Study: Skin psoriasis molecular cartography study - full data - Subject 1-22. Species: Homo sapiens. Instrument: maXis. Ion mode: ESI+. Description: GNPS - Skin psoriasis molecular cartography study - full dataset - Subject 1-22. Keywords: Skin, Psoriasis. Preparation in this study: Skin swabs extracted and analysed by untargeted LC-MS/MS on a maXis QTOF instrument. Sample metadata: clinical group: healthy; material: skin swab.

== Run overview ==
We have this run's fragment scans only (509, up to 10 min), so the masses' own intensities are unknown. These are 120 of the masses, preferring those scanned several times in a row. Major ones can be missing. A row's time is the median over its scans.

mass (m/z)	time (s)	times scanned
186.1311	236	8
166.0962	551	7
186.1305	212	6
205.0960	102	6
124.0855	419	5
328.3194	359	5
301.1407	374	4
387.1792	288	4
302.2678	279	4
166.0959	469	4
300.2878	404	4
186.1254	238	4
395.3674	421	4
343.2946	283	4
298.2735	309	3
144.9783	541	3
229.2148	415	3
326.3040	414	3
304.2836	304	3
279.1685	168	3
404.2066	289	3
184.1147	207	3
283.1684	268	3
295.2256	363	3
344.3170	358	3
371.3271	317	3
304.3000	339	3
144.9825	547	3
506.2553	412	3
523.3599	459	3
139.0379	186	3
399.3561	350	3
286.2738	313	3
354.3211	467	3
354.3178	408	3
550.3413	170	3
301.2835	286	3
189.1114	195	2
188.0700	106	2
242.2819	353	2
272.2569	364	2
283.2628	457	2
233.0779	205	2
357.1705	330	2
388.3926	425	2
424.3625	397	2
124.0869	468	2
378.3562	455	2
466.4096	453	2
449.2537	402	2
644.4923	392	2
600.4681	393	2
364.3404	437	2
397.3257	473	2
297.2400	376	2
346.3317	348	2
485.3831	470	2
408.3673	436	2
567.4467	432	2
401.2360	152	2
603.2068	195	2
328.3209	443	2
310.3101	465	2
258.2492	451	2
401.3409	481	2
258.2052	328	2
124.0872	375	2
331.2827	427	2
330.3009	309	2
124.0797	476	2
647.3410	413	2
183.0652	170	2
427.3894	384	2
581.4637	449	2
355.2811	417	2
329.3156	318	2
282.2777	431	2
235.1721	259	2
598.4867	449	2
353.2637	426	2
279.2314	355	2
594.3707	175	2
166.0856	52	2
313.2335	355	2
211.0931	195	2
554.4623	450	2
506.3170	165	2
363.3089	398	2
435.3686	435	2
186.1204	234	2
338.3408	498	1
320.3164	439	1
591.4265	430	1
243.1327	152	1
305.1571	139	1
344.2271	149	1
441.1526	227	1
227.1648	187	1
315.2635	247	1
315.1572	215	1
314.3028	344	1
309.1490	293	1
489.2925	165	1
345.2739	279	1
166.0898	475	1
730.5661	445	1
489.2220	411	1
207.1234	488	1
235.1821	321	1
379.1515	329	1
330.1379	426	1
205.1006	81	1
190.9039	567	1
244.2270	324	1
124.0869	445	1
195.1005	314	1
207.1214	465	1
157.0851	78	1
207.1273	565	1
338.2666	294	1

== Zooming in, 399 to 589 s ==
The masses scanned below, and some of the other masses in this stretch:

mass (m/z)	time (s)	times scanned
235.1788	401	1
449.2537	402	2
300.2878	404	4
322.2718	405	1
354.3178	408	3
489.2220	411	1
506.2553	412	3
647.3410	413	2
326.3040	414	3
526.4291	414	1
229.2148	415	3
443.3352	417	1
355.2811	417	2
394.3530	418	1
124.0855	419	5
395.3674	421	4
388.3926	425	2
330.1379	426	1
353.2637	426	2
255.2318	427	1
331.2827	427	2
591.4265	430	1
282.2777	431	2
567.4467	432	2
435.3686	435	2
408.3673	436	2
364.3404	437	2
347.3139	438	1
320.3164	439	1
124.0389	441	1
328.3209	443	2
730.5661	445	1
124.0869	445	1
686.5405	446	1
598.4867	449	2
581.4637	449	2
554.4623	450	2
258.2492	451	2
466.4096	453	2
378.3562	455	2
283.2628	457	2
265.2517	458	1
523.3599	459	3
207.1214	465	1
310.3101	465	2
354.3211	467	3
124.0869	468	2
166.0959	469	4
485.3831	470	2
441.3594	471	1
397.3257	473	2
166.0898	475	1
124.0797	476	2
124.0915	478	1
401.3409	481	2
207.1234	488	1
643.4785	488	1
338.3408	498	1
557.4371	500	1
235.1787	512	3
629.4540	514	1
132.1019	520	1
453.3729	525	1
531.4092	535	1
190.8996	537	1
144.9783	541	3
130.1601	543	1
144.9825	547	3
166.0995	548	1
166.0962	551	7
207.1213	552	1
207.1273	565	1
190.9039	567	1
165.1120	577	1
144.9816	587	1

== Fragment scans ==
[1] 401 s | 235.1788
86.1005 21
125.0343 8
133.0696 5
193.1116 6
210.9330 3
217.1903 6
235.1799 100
Tentative composition C14H23N2O+. This scan alone may not settle the call.

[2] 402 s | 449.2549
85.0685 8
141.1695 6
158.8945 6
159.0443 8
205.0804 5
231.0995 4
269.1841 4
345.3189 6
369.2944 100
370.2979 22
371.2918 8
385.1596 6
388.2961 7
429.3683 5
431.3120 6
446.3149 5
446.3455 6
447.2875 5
Tentative composition C20H42NaO7S+. Estimated probability 0.68.
Peak assignments: 369.2944: C20H42NaO4+ loss of SO3
Ranked candidates for C20H42O7S [M+Na]+: 2-[2-(2-tetradecoxyethoxy)ethoxy]ethyl hydrogen sulfate, CCCCCCCCCCCCCCOCCOCCOCCOS(=O)(=O)O (0.46) | something else (0.54)

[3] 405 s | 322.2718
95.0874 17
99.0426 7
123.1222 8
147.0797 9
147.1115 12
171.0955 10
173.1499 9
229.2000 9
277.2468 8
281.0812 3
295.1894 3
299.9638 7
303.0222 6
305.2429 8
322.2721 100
Tentative composition C20H36NO2+. This scan alone may not settle the call.

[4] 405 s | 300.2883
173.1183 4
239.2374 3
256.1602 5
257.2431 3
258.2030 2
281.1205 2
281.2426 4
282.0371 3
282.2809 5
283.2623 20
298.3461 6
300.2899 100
Likely formula C18H37NO2 ([M+H]+, ion C18H38NO2+). Estimated probability 0.95.
Peak assignments: 239.2374: C16H31O+ loss of C2H7NO | 282.2809: C18H36NO+ loss of H2O | 283.2623: C18H35O2+ loss of NH3 | 300.2899: C18H38NO2+ precursor
Ranked candidates for C18H37NO2 [M+H]+: Palmitoylethanolamide, CCCCCCCCCCCCCCCC(=O)NCCO (0.23) | something else (0.77)

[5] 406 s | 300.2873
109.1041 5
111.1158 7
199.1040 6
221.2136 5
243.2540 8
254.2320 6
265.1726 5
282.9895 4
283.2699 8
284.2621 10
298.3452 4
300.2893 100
The ion is C18H38NO2+. This scan alone may not settle the call.

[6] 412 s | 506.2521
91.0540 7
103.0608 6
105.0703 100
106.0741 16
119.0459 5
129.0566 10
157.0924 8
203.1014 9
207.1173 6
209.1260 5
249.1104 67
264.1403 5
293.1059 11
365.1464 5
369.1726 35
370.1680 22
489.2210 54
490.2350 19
The ion is C30H36NO6+. Estimated probability 0.93.
Peak assignments: 91.0540: C7H7+ | 105.0703: C8H9+ | 207.1173: C16H15+ | 249.1104: C14H17O4+ | 293.1059: C18H15NO3+• | 369.1726: C25H23NO2+• | 490.2350: C30H34O6+•

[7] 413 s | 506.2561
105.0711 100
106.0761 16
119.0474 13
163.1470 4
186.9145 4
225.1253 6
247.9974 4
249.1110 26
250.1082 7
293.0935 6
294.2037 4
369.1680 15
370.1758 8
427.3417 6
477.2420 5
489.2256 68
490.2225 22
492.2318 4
The ion is C30H36NO6+. This scan alone may not settle the call. Estimated probability 0.91.
Peak assignments: 249.1110: C14H17O4+ | 250.1082: C13H16NO4+ | 369.1680: C22H25O5+ | 489.2256: C30H33O6+ loss of NH3 | 490.2225: C29H32NO6+ loss of CH4

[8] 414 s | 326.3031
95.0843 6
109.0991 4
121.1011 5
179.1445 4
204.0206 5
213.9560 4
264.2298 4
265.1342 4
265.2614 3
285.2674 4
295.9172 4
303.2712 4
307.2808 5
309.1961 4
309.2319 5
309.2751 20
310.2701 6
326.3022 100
Tentative composition C20H40NO2+.

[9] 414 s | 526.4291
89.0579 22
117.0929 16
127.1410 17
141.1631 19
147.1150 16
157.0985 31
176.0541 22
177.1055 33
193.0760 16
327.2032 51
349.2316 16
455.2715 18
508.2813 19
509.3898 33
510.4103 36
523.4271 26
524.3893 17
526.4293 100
Tentative composition C27H60NO8+. This scan alone may not settle the call. Much of the strong signal is not assigned to this ion.

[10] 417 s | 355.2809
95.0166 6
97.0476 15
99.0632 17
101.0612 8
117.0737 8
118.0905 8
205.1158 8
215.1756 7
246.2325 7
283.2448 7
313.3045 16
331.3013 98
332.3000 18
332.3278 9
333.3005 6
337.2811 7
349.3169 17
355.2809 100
Tentative composition C21H39O4+. This scan alone may not settle the call. Much of the strong signal is not assigned to this ion.

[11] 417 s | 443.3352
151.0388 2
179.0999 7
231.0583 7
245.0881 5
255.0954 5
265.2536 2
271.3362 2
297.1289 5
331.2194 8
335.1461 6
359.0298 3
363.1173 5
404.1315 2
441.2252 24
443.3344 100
Tentative composition C25H47O6+. This scan alone may not settle the call.

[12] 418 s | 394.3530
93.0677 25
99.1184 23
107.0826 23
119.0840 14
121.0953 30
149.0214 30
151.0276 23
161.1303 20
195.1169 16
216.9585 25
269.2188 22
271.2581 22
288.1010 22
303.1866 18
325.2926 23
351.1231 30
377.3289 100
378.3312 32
Tentative composition C21H48NO5+. This scan alone may not settle the call. Much of the strong signal is not assigned to this ion.

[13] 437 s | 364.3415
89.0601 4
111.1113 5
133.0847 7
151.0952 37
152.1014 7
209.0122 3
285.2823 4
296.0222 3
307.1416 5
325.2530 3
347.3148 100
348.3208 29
Likely formula C20H42O4 ([M+NH4]+, ion C20H46NO4+). Estimated probability 0.98. Class: Organooxygen compounds.
Peak assignments: 151.0952: C6H15O4+ | 347.3148: C20H43O4+ loss of NH3
Ranked candidates for C20H42O4 [M+NH4]+: 2-[2-(2-tetradecoxyethoxy)ethoxy]ethanol, CCCCCCCCCCCCCCOCCOCCOCCO (0.47) | something else (0.53)

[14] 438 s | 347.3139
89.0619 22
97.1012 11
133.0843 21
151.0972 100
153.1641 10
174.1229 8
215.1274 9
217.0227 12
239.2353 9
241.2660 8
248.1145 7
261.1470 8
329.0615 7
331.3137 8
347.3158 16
Elutes with scan 13, and the two masses fit one molecule, C20H42O4, as [M+NH4]+ there and [M+H]+ here. [M+H]+ of C20H42O4; probably 2-[2-(2-tetradecoxyethoxy)ethoxy]ethanol, CCCCCCCCCCCCCCOCCOCCOCCO or a near isomer. Estimated probability 0.70.
Peak assignments: 97.1012: C7H13+ | 151.0972: C6H15O4+ | 153.1641: C11H21+ | 347.3158: C20H43O4+ precursor

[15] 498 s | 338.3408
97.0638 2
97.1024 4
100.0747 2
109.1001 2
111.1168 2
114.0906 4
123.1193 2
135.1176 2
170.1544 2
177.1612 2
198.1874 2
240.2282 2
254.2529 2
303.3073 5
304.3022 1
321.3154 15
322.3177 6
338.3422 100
A weak lead: FA 22:1 amide, C22H43NO, [M+H]+. Estimated probability 0.68.
Peak assignments: 97.0638: C6H9O+ | 100.0747: C5H10NO+ | 109.1001: C8H13+ | 111.1168: C8H15+ | 114.0906: C6H12NO+ | 135.1176: C10H15+ | 170.1544: C10H20NO+ | 321.3154: C22H41O+ loss of NH3 | 338.3422: C22H44NO+ precursor

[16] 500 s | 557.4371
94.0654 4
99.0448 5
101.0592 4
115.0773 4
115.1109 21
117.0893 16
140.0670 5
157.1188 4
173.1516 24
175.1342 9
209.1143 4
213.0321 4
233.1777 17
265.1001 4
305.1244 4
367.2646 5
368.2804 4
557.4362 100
Tentative composition C30H62NaO7+. This ion alone may not settle the call.

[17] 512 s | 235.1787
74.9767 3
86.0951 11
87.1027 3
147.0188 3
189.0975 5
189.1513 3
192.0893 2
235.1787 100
The ion is C14H23N2O+. This scan alone may not settle the call.

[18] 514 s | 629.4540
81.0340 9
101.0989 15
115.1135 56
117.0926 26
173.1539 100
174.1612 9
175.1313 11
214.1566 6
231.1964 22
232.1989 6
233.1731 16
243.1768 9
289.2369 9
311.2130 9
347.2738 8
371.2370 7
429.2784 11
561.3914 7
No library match. No confident formula. Fragments with one fitting formula: 174.1612 C8H20N3O+, 81.0340 C5H5O+.

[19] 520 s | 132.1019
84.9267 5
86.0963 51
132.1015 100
Likely formula C6H13NO2 ([M+H]+, ion C6H14NO2+). This scan alone may not settle the call. Estimated probability 0.83.
Peak assignments: 86.0963: C5H12N+ loss of CH2O2 | 132.1015: C6H14NO2+ precursor
Ranked candidates for C6H13NO2 [M+H]+: Isoleucine, CCC(C)C(N)C(=O)O (0.28) | Leucine, CC(C)CC(N)C(=O)O (0.04) | something else (0.68)

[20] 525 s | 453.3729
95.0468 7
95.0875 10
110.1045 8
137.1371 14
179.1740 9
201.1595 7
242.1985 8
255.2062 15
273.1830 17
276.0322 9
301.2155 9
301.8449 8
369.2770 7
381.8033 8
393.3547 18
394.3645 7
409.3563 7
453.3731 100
Likely formula C31H48O2 ([M+H]+, ion C31H49O2+).

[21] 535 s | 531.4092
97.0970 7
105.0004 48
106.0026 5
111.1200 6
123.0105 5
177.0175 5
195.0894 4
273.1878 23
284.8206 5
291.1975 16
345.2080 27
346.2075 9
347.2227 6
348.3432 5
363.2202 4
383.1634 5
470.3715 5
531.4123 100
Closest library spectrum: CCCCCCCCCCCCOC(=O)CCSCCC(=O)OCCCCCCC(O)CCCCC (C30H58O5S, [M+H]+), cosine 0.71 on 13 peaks; too weak to name it. No confident formula.

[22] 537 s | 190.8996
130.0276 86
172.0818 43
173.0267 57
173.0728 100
Tentative composition C3HClNaO2S2+.

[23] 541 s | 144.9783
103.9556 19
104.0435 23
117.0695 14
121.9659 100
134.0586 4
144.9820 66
Reads as inorganic or metal-containing ion. Estimated probability 0.80.

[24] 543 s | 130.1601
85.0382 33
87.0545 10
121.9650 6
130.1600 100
Tentative composition C8H20N+.

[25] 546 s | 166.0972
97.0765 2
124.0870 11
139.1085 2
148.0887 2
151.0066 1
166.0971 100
Likely formula C8H11N3O ([M+H]+, ion C8H12N3O+). Estimated probability 0.93.
Peak assignments: 97.0765: C5H9N2+ loss of C3H3NO | 124.0870: C6H10N3+ loss of C2H2O | 166.0971: C8H12N3O+ precursor
Ranked candidates for C8H11N3O [M+H]+: CC(=O)Nc1ccc(C)c(N)n1 (in silico) (0.10) | CC(=O)Nc1cc(C)cc(N)n1 (in silico) (0.04) | CC(=O)Nc1nc(N)ccc1C (in silico) (0.04) | something else (0.82)

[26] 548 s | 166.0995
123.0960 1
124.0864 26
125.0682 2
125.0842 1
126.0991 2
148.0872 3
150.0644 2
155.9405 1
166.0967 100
Likely formula C8H11N3O ([M+H]+, ion C8H12N3O+). Estimated probability 0.85.
Peak assignments: 124.0864: C6H10N3+ loss of C2H2O | 148.0872: C8H10N3+ loss of H2O | 166.0967: C8H12N3O+ precursor
Ranked candidates for C8H11N3O [M+H]+: CC(=O)Nc1ccc(C)c(N)n1 (in silico) (0.05) | CC(=O)Nc1nc(N)ccc1C (in silico) (0.05) | something else (0.90)

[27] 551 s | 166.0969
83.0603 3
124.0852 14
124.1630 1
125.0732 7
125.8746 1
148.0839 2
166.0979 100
Tentative composition C8H12N3O+. This scan alone may not settle the call.

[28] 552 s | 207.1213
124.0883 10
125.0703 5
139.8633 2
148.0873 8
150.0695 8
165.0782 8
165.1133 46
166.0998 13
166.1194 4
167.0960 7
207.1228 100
Tentative composition C8H16N4NaO+. This ion alone may not settle the call. Estimated probability 0.87.
Peak assignments: 125.0703: C6H9N2O+ loss of C2H7N2Na | 148.0873: C8H10N3+ | 165.1133: C8H13N4+ | 207.1228: C8H16N4NaO+ precursor

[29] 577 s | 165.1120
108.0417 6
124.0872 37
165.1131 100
Tentative composition C8H13N4+. This scan alone may not settle the call. Estimated probability 0.61.
Peak assignments: 108.0417: C4H4N4+• | 124.0872: C6H10N3+ loss of C2H3N | 165.1131: C8H13N4+ precursor

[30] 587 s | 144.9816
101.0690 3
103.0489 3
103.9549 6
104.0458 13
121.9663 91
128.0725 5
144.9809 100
Tentative composition C2H7ClO3P+. This scan alone may not settle the call. Much of the strong signal is not assigned to this ion.

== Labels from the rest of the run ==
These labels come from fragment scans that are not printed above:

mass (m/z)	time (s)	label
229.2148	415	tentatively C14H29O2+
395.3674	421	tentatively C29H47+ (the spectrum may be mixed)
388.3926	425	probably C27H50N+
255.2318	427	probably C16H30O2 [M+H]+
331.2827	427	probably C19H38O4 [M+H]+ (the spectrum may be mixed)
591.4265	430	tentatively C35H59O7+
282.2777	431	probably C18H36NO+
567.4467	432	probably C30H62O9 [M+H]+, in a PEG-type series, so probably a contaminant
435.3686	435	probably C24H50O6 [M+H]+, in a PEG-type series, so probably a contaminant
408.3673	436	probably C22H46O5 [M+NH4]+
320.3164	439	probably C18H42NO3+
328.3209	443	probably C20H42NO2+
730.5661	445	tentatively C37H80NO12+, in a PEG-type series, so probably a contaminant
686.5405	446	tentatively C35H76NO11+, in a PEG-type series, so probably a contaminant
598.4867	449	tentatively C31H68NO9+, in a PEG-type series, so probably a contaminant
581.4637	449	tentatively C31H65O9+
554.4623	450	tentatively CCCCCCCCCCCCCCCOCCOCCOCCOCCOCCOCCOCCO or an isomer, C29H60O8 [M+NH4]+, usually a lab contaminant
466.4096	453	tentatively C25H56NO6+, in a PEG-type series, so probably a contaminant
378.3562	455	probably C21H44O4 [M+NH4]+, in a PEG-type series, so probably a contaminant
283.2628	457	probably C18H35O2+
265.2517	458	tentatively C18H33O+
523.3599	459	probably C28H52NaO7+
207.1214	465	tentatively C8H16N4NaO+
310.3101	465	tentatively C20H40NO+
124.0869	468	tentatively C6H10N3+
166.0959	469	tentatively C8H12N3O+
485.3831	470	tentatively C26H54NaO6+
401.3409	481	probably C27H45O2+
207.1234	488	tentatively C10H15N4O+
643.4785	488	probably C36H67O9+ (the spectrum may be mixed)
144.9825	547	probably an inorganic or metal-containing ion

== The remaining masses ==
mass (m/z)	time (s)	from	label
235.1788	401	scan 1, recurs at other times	tentatively C14H23N2O+ (perhaps background, or a peak's tail)
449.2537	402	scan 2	tentatively C20H42NaO7S+
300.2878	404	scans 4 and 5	probably C18H37NO2 [M+H]+
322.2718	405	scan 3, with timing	tentatively C20H36NO2+, though it may just be [M+Na]+ of the molecule that gives 300.2878 (C18H37NO2)
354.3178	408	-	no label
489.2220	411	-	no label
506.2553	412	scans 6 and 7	C30H36NO6+
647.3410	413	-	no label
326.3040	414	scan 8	tentatively C20H40NO2+
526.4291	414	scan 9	tentatively C27H60NO8+ (the spectrum may be mixed)
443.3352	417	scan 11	tentatively C25H47O6+
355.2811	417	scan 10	tentatively C21H39O4+ (the spectrum may be mixed)
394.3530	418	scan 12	tentatively C21H48NO5+ (the spectrum may be mixed)
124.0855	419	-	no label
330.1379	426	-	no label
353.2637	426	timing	probably [M+Na]+ of the molecule that gives 331.2827 (C19H38O4)
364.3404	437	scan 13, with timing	probably [M+NH4]+ of the molecule that gives 347.3139 (likely 2-[2-(2-tetradecoxyethoxy)ethoxy]ethanol or an isomer), usually a lab contaminant
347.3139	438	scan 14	likely 2-[2-(2-tetradecoxyethoxy)ethoxy]ethanol or an isomer, C20H42O4 [M+H]+, usually a lab contaminant
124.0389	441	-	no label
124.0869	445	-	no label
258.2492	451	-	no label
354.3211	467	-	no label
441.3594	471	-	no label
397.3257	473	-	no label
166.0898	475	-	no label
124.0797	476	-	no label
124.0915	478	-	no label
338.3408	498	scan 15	tentatively FA 22:1 amide, C22H43NO [M+H]+, usually a lab contaminant
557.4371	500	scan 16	tentatively C30H62NaO7+
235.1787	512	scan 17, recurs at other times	probably C14H23N2O+ (perhaps background, or a peak's tail)
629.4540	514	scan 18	no label
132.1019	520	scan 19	probably C6H13NO2 [M+H]+
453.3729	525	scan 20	probably C31H48O2 [M+H]+
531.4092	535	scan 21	no label
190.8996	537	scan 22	tentatively C3HClNaO2S2+
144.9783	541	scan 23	probably an inorganic or metal-containing ion
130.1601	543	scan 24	tentatively C8H20N+
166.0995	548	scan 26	probably C8H11N3O [M+H]+
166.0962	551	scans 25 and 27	probably C8H11N3O [M+H]+
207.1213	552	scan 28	tentatively C8H16N4NaO+
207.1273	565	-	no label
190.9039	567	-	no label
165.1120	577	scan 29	tentatively C8H13N4+
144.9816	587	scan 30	tentatively C2H7ClO3P+ (the spectrum may be mixed)

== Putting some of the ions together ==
- At 427 s, 2 masses probably come from one molecule, C19H38O4: 331.2827 [M+H]+ and 353.2637 [M+Na]+.
- At 438 s, 2 masses probably come from one molecule, likely 2-[2-(2-tetradecoxyethoxy)ethoxy]ethanol or an isomer (C20H42O4), usually a lab contaminant: 347.3139 [M+H]+ and 364.3404 [M+NH4]+.